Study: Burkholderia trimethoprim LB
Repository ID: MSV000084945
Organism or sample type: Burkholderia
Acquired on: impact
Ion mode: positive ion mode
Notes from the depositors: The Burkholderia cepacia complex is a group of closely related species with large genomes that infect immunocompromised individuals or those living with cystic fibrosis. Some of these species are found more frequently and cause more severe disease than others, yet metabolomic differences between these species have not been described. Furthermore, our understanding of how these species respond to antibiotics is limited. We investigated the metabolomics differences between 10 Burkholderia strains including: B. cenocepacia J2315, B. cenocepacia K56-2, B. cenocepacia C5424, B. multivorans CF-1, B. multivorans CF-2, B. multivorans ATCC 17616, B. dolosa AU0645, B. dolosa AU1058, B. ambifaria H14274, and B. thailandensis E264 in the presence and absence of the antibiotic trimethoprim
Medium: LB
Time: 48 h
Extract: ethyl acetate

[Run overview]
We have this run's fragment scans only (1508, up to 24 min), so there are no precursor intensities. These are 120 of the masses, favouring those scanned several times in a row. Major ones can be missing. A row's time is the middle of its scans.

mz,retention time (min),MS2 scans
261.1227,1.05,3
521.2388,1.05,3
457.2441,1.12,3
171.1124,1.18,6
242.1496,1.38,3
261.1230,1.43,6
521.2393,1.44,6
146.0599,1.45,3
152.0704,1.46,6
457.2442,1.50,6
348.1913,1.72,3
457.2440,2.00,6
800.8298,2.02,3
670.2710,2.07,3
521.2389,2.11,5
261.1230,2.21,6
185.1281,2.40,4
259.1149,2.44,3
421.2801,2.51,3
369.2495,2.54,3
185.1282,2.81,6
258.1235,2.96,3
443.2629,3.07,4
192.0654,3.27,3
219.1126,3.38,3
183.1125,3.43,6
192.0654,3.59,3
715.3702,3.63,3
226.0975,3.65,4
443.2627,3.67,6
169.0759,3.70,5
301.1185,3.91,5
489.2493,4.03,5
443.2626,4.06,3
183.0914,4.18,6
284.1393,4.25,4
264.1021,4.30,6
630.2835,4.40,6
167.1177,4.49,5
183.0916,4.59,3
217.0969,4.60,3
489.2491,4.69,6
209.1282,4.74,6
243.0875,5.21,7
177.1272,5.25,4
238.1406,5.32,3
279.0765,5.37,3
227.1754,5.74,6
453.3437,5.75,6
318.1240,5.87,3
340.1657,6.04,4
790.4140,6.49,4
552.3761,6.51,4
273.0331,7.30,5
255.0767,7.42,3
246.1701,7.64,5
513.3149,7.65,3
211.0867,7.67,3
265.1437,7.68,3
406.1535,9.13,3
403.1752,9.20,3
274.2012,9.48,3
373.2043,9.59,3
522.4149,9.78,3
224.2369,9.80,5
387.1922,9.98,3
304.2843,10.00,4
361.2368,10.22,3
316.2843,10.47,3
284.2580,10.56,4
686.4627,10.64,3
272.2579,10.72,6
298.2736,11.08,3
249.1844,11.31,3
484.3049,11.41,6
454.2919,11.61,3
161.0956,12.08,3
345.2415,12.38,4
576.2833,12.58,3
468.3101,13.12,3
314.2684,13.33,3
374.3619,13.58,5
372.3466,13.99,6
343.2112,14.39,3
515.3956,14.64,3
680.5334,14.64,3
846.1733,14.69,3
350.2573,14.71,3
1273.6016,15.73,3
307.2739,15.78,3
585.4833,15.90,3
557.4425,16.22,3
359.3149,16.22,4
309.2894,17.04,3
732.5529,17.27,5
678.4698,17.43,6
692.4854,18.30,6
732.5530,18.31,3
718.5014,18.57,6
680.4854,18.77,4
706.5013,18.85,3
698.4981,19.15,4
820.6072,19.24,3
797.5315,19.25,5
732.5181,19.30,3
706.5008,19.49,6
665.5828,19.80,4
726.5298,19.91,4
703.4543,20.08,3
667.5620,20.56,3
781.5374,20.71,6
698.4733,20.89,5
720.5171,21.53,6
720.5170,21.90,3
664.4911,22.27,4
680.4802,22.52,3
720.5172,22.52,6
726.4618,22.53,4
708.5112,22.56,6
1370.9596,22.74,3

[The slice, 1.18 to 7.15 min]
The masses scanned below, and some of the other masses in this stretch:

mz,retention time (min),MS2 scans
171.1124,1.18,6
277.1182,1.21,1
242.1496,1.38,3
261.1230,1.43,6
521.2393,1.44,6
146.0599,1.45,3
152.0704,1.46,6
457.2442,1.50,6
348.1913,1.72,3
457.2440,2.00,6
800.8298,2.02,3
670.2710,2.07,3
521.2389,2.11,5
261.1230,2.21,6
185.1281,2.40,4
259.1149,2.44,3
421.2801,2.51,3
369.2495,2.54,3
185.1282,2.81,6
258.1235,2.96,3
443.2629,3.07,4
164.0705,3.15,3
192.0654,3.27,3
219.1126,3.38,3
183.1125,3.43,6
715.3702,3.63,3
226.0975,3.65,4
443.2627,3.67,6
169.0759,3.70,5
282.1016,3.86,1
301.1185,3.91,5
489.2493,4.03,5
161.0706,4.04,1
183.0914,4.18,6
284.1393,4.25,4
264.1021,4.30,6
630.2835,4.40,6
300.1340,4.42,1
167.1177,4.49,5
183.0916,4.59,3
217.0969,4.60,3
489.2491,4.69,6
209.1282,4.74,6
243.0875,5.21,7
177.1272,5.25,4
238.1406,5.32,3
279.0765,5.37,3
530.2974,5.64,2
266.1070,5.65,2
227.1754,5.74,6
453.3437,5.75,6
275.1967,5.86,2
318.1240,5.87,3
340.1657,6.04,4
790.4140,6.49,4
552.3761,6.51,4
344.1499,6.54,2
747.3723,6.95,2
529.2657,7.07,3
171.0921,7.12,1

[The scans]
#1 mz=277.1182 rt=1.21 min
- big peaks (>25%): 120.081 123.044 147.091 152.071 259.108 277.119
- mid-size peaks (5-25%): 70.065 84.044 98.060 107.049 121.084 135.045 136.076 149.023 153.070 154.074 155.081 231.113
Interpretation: C14H17N2O4+; most likely C14H16N2O4 as [M+H]+. No structure assigned. Estimated probability 0.96.
Peak assignments:
277.119 C14H17N2O4+ (precursor)
259.108 C14H15N2O3+
231.113 C13H15N2O2+
155.081 C7H11N2O2+
153.070 C12H9+
152.071 C8H10NO2+
149.023 C8H5O3+
147.091 C9H11N2+
136.076 C8H10NO+
135.045 C8H7O2+
123.044 C7H7O2+
120.081 C8H10N+
107.049 C7H7O+
98.060 C5H8NO+
84.044 C4H6NO+
70.065 C4H8N+
Chance of each structure for C14H16N2O4 [M+H]+:
JS-3, O=C1NC(Cc2ccc(O)c(O)c2)C(=O)N2CCCC12, p=0.22
something else, p=0.78

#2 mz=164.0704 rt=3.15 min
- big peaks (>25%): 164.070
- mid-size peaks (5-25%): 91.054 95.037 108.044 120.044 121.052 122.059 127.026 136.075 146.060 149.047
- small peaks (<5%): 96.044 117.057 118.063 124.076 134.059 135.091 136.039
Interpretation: Composition C9H10NO2+; not identified further. Estimated probability 1.00.
Peak assignments:
164.070 C9H10NO2+ (precursor)
149.047 C8H7NO2+•
146.060 C9H8NO+
136.075 C8H10NO+
136.039 C7H6NO2+
134.059 C8H8NO+
122.059 C7H8NO+
121.052 C7H7NO+•
120.044 C7H6NO+
117.057 C8H7N+•
108.044 C6H6NO+
96.044 C5H6NO+
95.037 C5H5NO+•
91.054 C7H7+

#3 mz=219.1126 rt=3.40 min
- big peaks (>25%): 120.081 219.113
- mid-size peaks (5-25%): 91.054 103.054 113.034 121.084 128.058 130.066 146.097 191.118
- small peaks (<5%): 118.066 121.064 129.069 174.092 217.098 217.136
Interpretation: C12H15N2O2+; most likely C12H14N2O2 as [M+H]+. No structure assigned. Estimated probability 0.99.
Peak assignments:
219.113 C12H15N2O2+ (precursor)
191.118 C11H15N2O+
146.097 C10H12N+
130.066 C9H8N+
120.081 C8H10N+
113.034 C4H5N2O2+
103.054 C8H7+
91.054 C7H7+
Chance of each structure for C12H14N2O2 [M+H]+:
Cyclo(L-Phe-Ala), CC1NC(=O)C(Cc2ccccc2)NC1=O, p=0.45
something else, p=0.55

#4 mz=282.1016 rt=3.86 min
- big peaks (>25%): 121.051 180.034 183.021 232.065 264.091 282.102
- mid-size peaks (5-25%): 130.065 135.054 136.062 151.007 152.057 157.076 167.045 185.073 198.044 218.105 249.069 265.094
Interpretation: C11H16N5O2S+; most likely C11H15N5O2S as [M+H]+. No structure assigned. Estimated probability 0.95.
Peak assignments:
282.102 C11H16N5O2S+ (precursor)
264.091 C11H14N5OS+
249.069 C10H11N5OS+•
232.065 C10H10N5S+
218.105 C10H12N5O+
198.044 C6H8N5OS+
185.073 C6H11N5S+•
183.021 C7H7N2O2S+
180.034 C6H6N5S+
157.076 C10H9N2+
152.057 C5H6N5O+
151.007 C5H3N4S+
136.062 C5H6N5+
135.054 C7H7N2O+
130.065 C9H8N+
121.051 C5H5N4+
Chance of each structure for C11H15N5O2S [M+H]+:
CC(=CCNc1nc(S(C)=O)nc2nc[nH]c12)CO (in silico), p=0.22
something else, p=0.78

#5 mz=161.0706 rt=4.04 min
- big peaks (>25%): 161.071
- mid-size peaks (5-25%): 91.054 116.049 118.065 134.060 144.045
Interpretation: C9H9N2O+; most likely C9H8N2O as [M+H]+. No structure assigned. Estimated probability 0.95.
Peak assignments:
161.071 C9H9N2O+ (precursor)
144.045 C9H6NO+
134.060 C8H8NO+
118.065 C8H8N+
116.049 C8H6N+
91.054 C7H7+
Chance of each structure for C9H8N2O [M+H]+:
1H-indole-5-carboxamide, NC(=O)c1ccc2[nH]ccc2c1, p=0.47
1H-indole-3-carboxamide, NC(=O)c1c[nH]c2ccccc12, p=0.06
1H-indole-4-carboxamide, NC(=O)c1cccc2[nH]ccc12, p=0.04
something else, p=0.43

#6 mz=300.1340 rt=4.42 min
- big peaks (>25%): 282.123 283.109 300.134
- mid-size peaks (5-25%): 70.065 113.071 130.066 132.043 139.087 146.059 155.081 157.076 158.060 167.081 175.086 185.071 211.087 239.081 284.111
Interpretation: C16H18N3O3+; most likely C16H17N3O3 as [M+H]+. No structure assigned. Estimated probability 0.98.
Peak assignments:
300.134 C16H18N3O3+ (precursor)
283.109 C16H15N2O3+
282.123 C16H16N3O2+
239.081 C14H11N2O2+
211.087 C13H11N2O+
185.071 C11H9N2O+
175.086 C10H11N2O+
167.081 C8H11N2O2+
158.060 C10H8NO+
157.076 C10H9N2+
155.081 C7H11N2O2+
146.059 C9H8NO+
139.087 C7H11N2O+
132.043 C8H6NO+
130.066 C9H8N+
113.071 C5H9N2O+
70.065 C4H8N+
Chance of each structure for C16H17N3O3 [M+H]+:
O=C1C2CC3(O)c4ccccc4NC3N2C(=O)C2CCCN12, p=0.39
something else, p=0.61

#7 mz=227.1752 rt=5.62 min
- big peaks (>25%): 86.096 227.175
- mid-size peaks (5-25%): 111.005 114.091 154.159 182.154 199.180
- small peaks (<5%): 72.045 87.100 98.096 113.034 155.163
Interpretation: Composition C12H23N2O2+; not identified further. Estimated probability 1.00.
Peak assignments:
227.175 C12H23N2O2+ (precursor)
199.180 C11H23N2O+
182.154 C11H20NO+
154.159 C10H20N+
114.091 C6H12NO+
113.034 C4H5N2O2+
98.096 C6H12N+
86.096 C5H12N+
72.045 C3H6NO+

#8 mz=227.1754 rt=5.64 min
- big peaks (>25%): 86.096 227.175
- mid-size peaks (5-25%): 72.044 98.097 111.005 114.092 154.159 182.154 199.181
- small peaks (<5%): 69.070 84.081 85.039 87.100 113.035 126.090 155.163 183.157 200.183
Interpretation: Composition C12H23N2O2+; not identified further. Estimated probability 1.00.
Peak assignments:
227.175 C12H23N2O2+ (precursor)
199.181 C11H23N2O+
182.154 C11H20NO+
154.159 C10H20N+
114.092 C6H12NO+
113.035 C4H5N2O2+
98.097 C6H12N+
86.096 C5H12N+
72.044 C3H6NO+
69.070 C5H9+

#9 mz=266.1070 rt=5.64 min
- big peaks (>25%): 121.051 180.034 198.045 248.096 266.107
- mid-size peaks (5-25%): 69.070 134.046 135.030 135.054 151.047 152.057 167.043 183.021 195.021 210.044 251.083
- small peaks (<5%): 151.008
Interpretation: C11H16N5OS+; most likely C11H15N5OS as [M+H]+. No structure assigned. Estimated probability 0.97.
Peak assignments:
266.107 C11H16N5OS+ (precursor)
248.096 C11H14N5S+
210.044 C7H8N5OS+
198.045 C6H8N5OS+
183.021 C5H5N5OS+•
180.034 C6H6N5S+
152.057 C5H6N5O+
151.008 C5H3N4S+
135.054 C7H7N2O+
135.030 C5H3N4O+
134.046 C5H4N5+
121.051 C5H5N4+
69.070 C5H9+
Chance of each structure for C11H15N5OS [M+H]+:
CC(C)=CCNc1nc(S(C)=O)nc2nc[nH]c12 (in silico), p=0.21
something else, p=0.79

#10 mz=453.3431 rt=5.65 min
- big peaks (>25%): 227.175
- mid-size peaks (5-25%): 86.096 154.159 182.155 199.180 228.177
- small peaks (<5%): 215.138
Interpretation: Composition C24H45N4O4+; not identified further. Estimated probability 1.00.
Peak assignments:
227.175 C12H23N2O2+
215.138 C10H19N2O3+
199.180 C11H23N2O+
182.155 C11H20NO+
154.159 C10H20N+
86.096 C5H12N+

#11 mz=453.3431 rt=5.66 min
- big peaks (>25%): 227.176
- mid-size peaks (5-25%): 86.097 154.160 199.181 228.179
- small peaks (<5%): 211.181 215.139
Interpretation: Composition C24H45N4O4+; not identified further. Estimated probability 1.00.
Peak assignments:
227.176 C12H23N2O2+
199.181 C11H23N2O+
154.160 C10H20N+
86.097 C5H12N+

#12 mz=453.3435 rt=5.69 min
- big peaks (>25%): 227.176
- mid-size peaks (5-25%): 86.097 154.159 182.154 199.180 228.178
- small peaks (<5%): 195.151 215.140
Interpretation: Composition C24H45N4O4+; not identified further. Estimated probability 1.00.
Peak assignments:
227.176 C12H23N2O2+
199.180 C11H23N2O+
182.154 C11H20NO+
154.159 C10H20N+
86.097 C5H12N+

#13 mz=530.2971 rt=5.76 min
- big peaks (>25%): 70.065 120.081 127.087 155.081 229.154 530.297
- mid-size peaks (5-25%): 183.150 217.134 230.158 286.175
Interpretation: Composition C27H40N5O6+; not identified further. Estimated probability 1.00. Likely class: Polypeptides.
Peak assignments:
530.297 C27H40N5O6+ (precursor)
286.175 C13H24N3O4+
229.154 C11H21N2O3+
217.134 C13H17N2O+
183.150 C10H19N2O+
155.081 C7H11N2O2+
127.087 C6H11N2O+
120.081 C8H10N+
70.065 C4H8N+

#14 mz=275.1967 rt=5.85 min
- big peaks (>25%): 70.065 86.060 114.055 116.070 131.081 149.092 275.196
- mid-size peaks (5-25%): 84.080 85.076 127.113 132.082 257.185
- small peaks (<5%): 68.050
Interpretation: C13H27N2O4+; most likely C13H26N2O4 as [M+H]+. No structure assigned. Estimated probability 1.00.
Peak assignments:
275.196 C13H27N2O4+ (precursor)
257.185 C13H25N2O3+
149.092 C5H13N2O3+
131.081 C5H11N2O2+
116.070 C5H10NO2+
114.055 C5H8NO2+
86.060 C4H8NO+
85.076 C4H9N2+
84.080 C5H10N+
70.065 C4H8N+
68.050 C4H6N+
Chance of each structure for C13H26N2O4 [M+H]+:
CCCCCCCC(=O)N(O)CCCC(N)C(=O)O (in silico), p=0.13
something else, p=0.87

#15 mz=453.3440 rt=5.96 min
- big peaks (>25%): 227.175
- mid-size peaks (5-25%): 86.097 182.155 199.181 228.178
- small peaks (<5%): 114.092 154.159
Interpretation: Composition C24H45N4O4+; not identified further. Estimated probability 1.00.
Peak assignments:
227.175 C12H23N2O2+
154.159 C10H20N+
86.097 C5H12N+

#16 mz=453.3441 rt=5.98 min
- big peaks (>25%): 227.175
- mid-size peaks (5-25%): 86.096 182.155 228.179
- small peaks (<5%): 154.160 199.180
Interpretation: Composition C24H45N4O4+; not identified further. Estimated probability 1.00. Likely class: Carboxylic acids and derivatives.
Peak assignments:
227.175 C12H23N2O2+
154.160 C10H20N+
86.096 C5H12N+

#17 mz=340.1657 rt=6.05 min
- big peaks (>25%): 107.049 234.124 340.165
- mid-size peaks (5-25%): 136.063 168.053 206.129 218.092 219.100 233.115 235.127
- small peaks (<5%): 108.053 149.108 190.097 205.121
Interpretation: C19H22N3O3+; most likely C19H21N3O3 as [M+H]+. No structure assigned. Estimated probability 0.82.
Peak assignments:
340.165 C19H22N3O3+ (precursor)
234.124 C12H16N3O2+
219.100 C13H15O3+
218.092 C11H12N3O2+
206.129 C11H16N3O+
190.097 C10H12N3O+
107.049 C7H7O+

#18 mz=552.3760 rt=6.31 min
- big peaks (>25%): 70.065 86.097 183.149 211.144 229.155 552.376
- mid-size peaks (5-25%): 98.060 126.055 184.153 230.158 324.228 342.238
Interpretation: C28H50N5O6+; most likely C28H49N5O6 as [M+H]+. No structure assigned. Estimated probability 0.96. Likely class: Carboxylic acids and derivatives.
Peak assignments:
552.376 C28H50N5O6+ (precursor)
342.238 C17H32N3O4+
324.228 C17H30N3O3+
229.155 C11H21N2O3+
211.144 C11H19N2O2+
183.149 C10H19N2O+
126.055 C6H8NO2+
98.060 C5H8NO+
86.097 C5H12N+
70.065 C4H8N+
Chance of each structure for C28H49N5O6 [M+H]+:
CC(C)CC(N)C(=O)N1CCCC1C(=O)NC(CC(C)C)C(=O)N1CCCC1C(=O)NC(CC(C)C)C(=O)O, p=0.20
CCC(C)C(N)C(=O)N1CCCC1C(=O)NC(C(=O)N1CCCC1C(=O)NC(C(=O)O)C(C)CC)C(C)CC (in silico), p=0.10
something else, p=0.70

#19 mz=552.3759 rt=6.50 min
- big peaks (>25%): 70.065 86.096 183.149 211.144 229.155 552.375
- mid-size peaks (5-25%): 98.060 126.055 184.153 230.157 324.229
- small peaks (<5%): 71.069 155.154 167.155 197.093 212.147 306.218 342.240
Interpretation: C28H50N5O6+; most likely C28H49N5O6 as [M+H]+. No structure assigned. Estimated probability 0.93.
Peak assignments:
552.375 C28H50N5O6+ (precursor)
324.229 C17H30N3O3+
229.155 C11H21N2O3+
211.144 C11H19N2O2+
183.149 C10H19N2O+
126.055 C6H8NO2+
98.060 C5H8NO+
86.096 C5H12N+
70.065 C4H8N+
Chance of each structure for C28H49N5O6 [M+H]+:
CC(C)CC(N)C(=O)N1CCCC1C(=O)NC(CC(C)C)C(=O)N1CCCC1C(=O)NC(CC(C)C)C(=O)O, p=0.23
CCC(C)C(N)C(=O)N1CCCC1C(=O)NC(C(=O)N1CCCC1C(=O)NC(C(=O)O)C(C)CC)C(C)CC (in silico), p=0.08
something else, p=0.69

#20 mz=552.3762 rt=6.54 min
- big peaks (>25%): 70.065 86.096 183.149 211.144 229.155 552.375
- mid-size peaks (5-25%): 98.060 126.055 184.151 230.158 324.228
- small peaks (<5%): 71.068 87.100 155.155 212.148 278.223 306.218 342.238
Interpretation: C28H50N5O6+; most likely C28H49N5O6 as [M+H]+. No structure assigned. Estimated probability 0.93.
Peak assignments:
552.375 C28H50N5O6+ (precursor)
342.238 C17H32N3O4+
324.228 C17H30N3O3+
306.218 C17H28N3O2+
229.155 C11H21N2O3+
211.144 C11H19N2O2+
183.149 C10H19N2O+
126.055 C6H8NO2+
98.060 C5H8NO+
86.096 C5H12N+
70.065 C4H8N+
Chance of each structure for C28H49N5O6 [M+H]+:
CC(C)CC(N)C(=O)N1CCCC1C(=O)NC(CC(C)C)C(=O)N1CCCC1C(=O)NC(CC(C)C)C(=O)O, p=0.23
CCC(C)C(N)C(=O)N1CCCC1C(=O)NC(C(=O)N1CCCC1C(=O)NC(C(=O)O)C(C)CC)C(C)CC (in silico), p=0.08
something else, p=0.69

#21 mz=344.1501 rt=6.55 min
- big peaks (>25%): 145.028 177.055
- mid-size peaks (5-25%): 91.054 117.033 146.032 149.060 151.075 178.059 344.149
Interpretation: n-feruloyl-3-methoxytyramine, C19H21NO5, [M+H]+, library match (level 2). SMILES COc1cc(C=CC(O)=NCCc2ccc(O)c(OC)c2)ccc1O.
Peak assignments:
344.149 C19H22NO5+ (precursor)
177.055 C10H9O3+
151.075 C9H11O2+
149.060 C9H9O2+
145.028 C9H5O2+
117.033 C8H5O+

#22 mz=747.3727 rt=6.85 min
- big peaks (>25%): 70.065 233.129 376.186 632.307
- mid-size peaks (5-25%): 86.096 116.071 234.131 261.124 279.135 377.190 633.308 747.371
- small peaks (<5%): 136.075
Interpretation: C39H51N6O9+; most likely C39H50N6O9 as [M+H]+. No structure assigned. Estimated probability 0.99.
Peak assignments:
747.371 C39H51N6O9+ (precursor)
632.307 C34H42N5O7+
376.186 C19H26N3O5+
261.124 C14H17N2O3+
233.129 C13H17N2O2+
136.075 C8H10NO+
116.071 C5H10NO2+
86.096 C5H12N+
70.065 C4H8N+
Chance of each structure for C39H50N6O9 [M+H]+:
CC(C)CC(NC(=O)C(Cc1ccccc1)NC(=O)C1CCC(=O)N1)C(=O)N1CCCC1C(=O)NC(Cc1ccc(O)cc1)C(=O)N1CCCC1C(=O)O (in silico), p=0.16
something else, p=0.84

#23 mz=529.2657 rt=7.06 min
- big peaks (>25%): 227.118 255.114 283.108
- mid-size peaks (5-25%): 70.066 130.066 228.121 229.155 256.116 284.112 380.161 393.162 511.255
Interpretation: Composition C27H37N4O7+; not identified further. Another ion of the same compound would help confirm this. Estimated probability 0.91.
Peak assignments:
511.255 C27H35N4O6+
380.161 C21H22N3O4+
283.108 C16H15N2O3+
255.114 C15H15N2O2+
229.155 C11H21N2O3+
227.118 C14H15N2O+
130.066 C9H8N+
70.066 C4H8N+

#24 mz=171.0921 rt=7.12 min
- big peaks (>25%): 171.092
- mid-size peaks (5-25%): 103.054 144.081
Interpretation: C11H11N2+; most likely C11H10N2 as [M+H]+. No structure assigned. A better scan would help confirm this. Estimated probability 0.85.
Peak assignments:
171.092 C11H11N2+ (precursor)
144.081 C10H10N+
103.054 C8H7+

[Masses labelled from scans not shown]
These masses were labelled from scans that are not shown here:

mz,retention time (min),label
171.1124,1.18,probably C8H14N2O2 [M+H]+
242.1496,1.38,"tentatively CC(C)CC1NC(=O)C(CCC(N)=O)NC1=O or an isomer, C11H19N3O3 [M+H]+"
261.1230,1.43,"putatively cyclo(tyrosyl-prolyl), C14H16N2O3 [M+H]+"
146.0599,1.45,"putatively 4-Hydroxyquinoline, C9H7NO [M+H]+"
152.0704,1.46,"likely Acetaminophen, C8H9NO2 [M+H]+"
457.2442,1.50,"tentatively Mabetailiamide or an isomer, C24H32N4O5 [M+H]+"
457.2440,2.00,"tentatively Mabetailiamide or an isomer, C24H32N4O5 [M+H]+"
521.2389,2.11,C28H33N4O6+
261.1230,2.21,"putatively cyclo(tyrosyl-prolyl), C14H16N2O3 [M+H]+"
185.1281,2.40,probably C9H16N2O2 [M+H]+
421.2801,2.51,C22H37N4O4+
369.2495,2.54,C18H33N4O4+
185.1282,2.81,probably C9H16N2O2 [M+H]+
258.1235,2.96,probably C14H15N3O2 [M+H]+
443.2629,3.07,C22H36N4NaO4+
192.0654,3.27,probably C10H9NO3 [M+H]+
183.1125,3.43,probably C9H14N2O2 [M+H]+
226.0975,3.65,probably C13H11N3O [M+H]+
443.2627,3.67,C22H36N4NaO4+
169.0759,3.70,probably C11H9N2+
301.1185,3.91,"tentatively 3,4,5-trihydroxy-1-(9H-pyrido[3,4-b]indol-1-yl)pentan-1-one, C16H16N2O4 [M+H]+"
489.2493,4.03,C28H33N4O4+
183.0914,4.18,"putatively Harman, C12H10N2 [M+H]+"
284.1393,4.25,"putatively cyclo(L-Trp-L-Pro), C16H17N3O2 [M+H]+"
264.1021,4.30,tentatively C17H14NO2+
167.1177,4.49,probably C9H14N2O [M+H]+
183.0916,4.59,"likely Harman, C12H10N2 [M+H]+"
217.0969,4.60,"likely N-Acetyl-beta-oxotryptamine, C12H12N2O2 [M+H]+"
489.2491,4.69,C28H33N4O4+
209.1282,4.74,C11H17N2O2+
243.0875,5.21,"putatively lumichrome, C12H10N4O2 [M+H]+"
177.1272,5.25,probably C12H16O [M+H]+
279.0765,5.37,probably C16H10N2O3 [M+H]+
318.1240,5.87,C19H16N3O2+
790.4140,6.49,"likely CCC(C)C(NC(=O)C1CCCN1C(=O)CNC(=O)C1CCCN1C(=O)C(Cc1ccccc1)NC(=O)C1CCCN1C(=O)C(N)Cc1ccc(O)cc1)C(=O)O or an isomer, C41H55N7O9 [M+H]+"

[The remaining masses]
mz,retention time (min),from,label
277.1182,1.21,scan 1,probably C14H16N2O4 [M+H]+
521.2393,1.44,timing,probably [2M+H]+ of the molecule that gives 261.1230 (putatively cyclo(tyrosyl-prolyl))
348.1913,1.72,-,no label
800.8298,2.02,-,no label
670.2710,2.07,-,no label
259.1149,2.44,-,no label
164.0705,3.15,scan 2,C9H10NO2+
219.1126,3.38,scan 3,probably C12H14N2O2 [M+H]+
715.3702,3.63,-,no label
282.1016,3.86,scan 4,probably C11H15N5O2S [M+H]+
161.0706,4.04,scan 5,probably C9H8N2O [M+H]+
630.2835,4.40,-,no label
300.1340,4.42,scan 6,probably C16H17N3O3 [M+H]+
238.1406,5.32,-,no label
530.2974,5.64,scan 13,C27H40N5O6+
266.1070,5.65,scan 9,probably C11H15N5OS [M+H]+
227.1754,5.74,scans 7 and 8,C12H23N2O2+
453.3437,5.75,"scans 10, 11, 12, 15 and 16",C24H45N4O4+
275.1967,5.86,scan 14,probably C13H26N2O4 [M+H]+
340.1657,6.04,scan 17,probably C19H21N3O3 [M+H]+
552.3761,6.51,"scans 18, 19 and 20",probably C28H49N5O6 [M+H]+
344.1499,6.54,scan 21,"putatively n-feruloyl-3-methoxytyramine, C19H21NO5 [M+H]+"
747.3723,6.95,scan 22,probably C39H50N6O9 [M+H]+
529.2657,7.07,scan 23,probably C27H37N4O7+
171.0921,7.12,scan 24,probably C11H10N2 [M+H]+

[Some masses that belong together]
- At 1.43 min, 2 masses probably come from one molecule, putatively cyclo(tyrosyl-prolyl) (C14H16N2O3): 261.1230 [M+H]+ and 521.2393 [2M+H]+.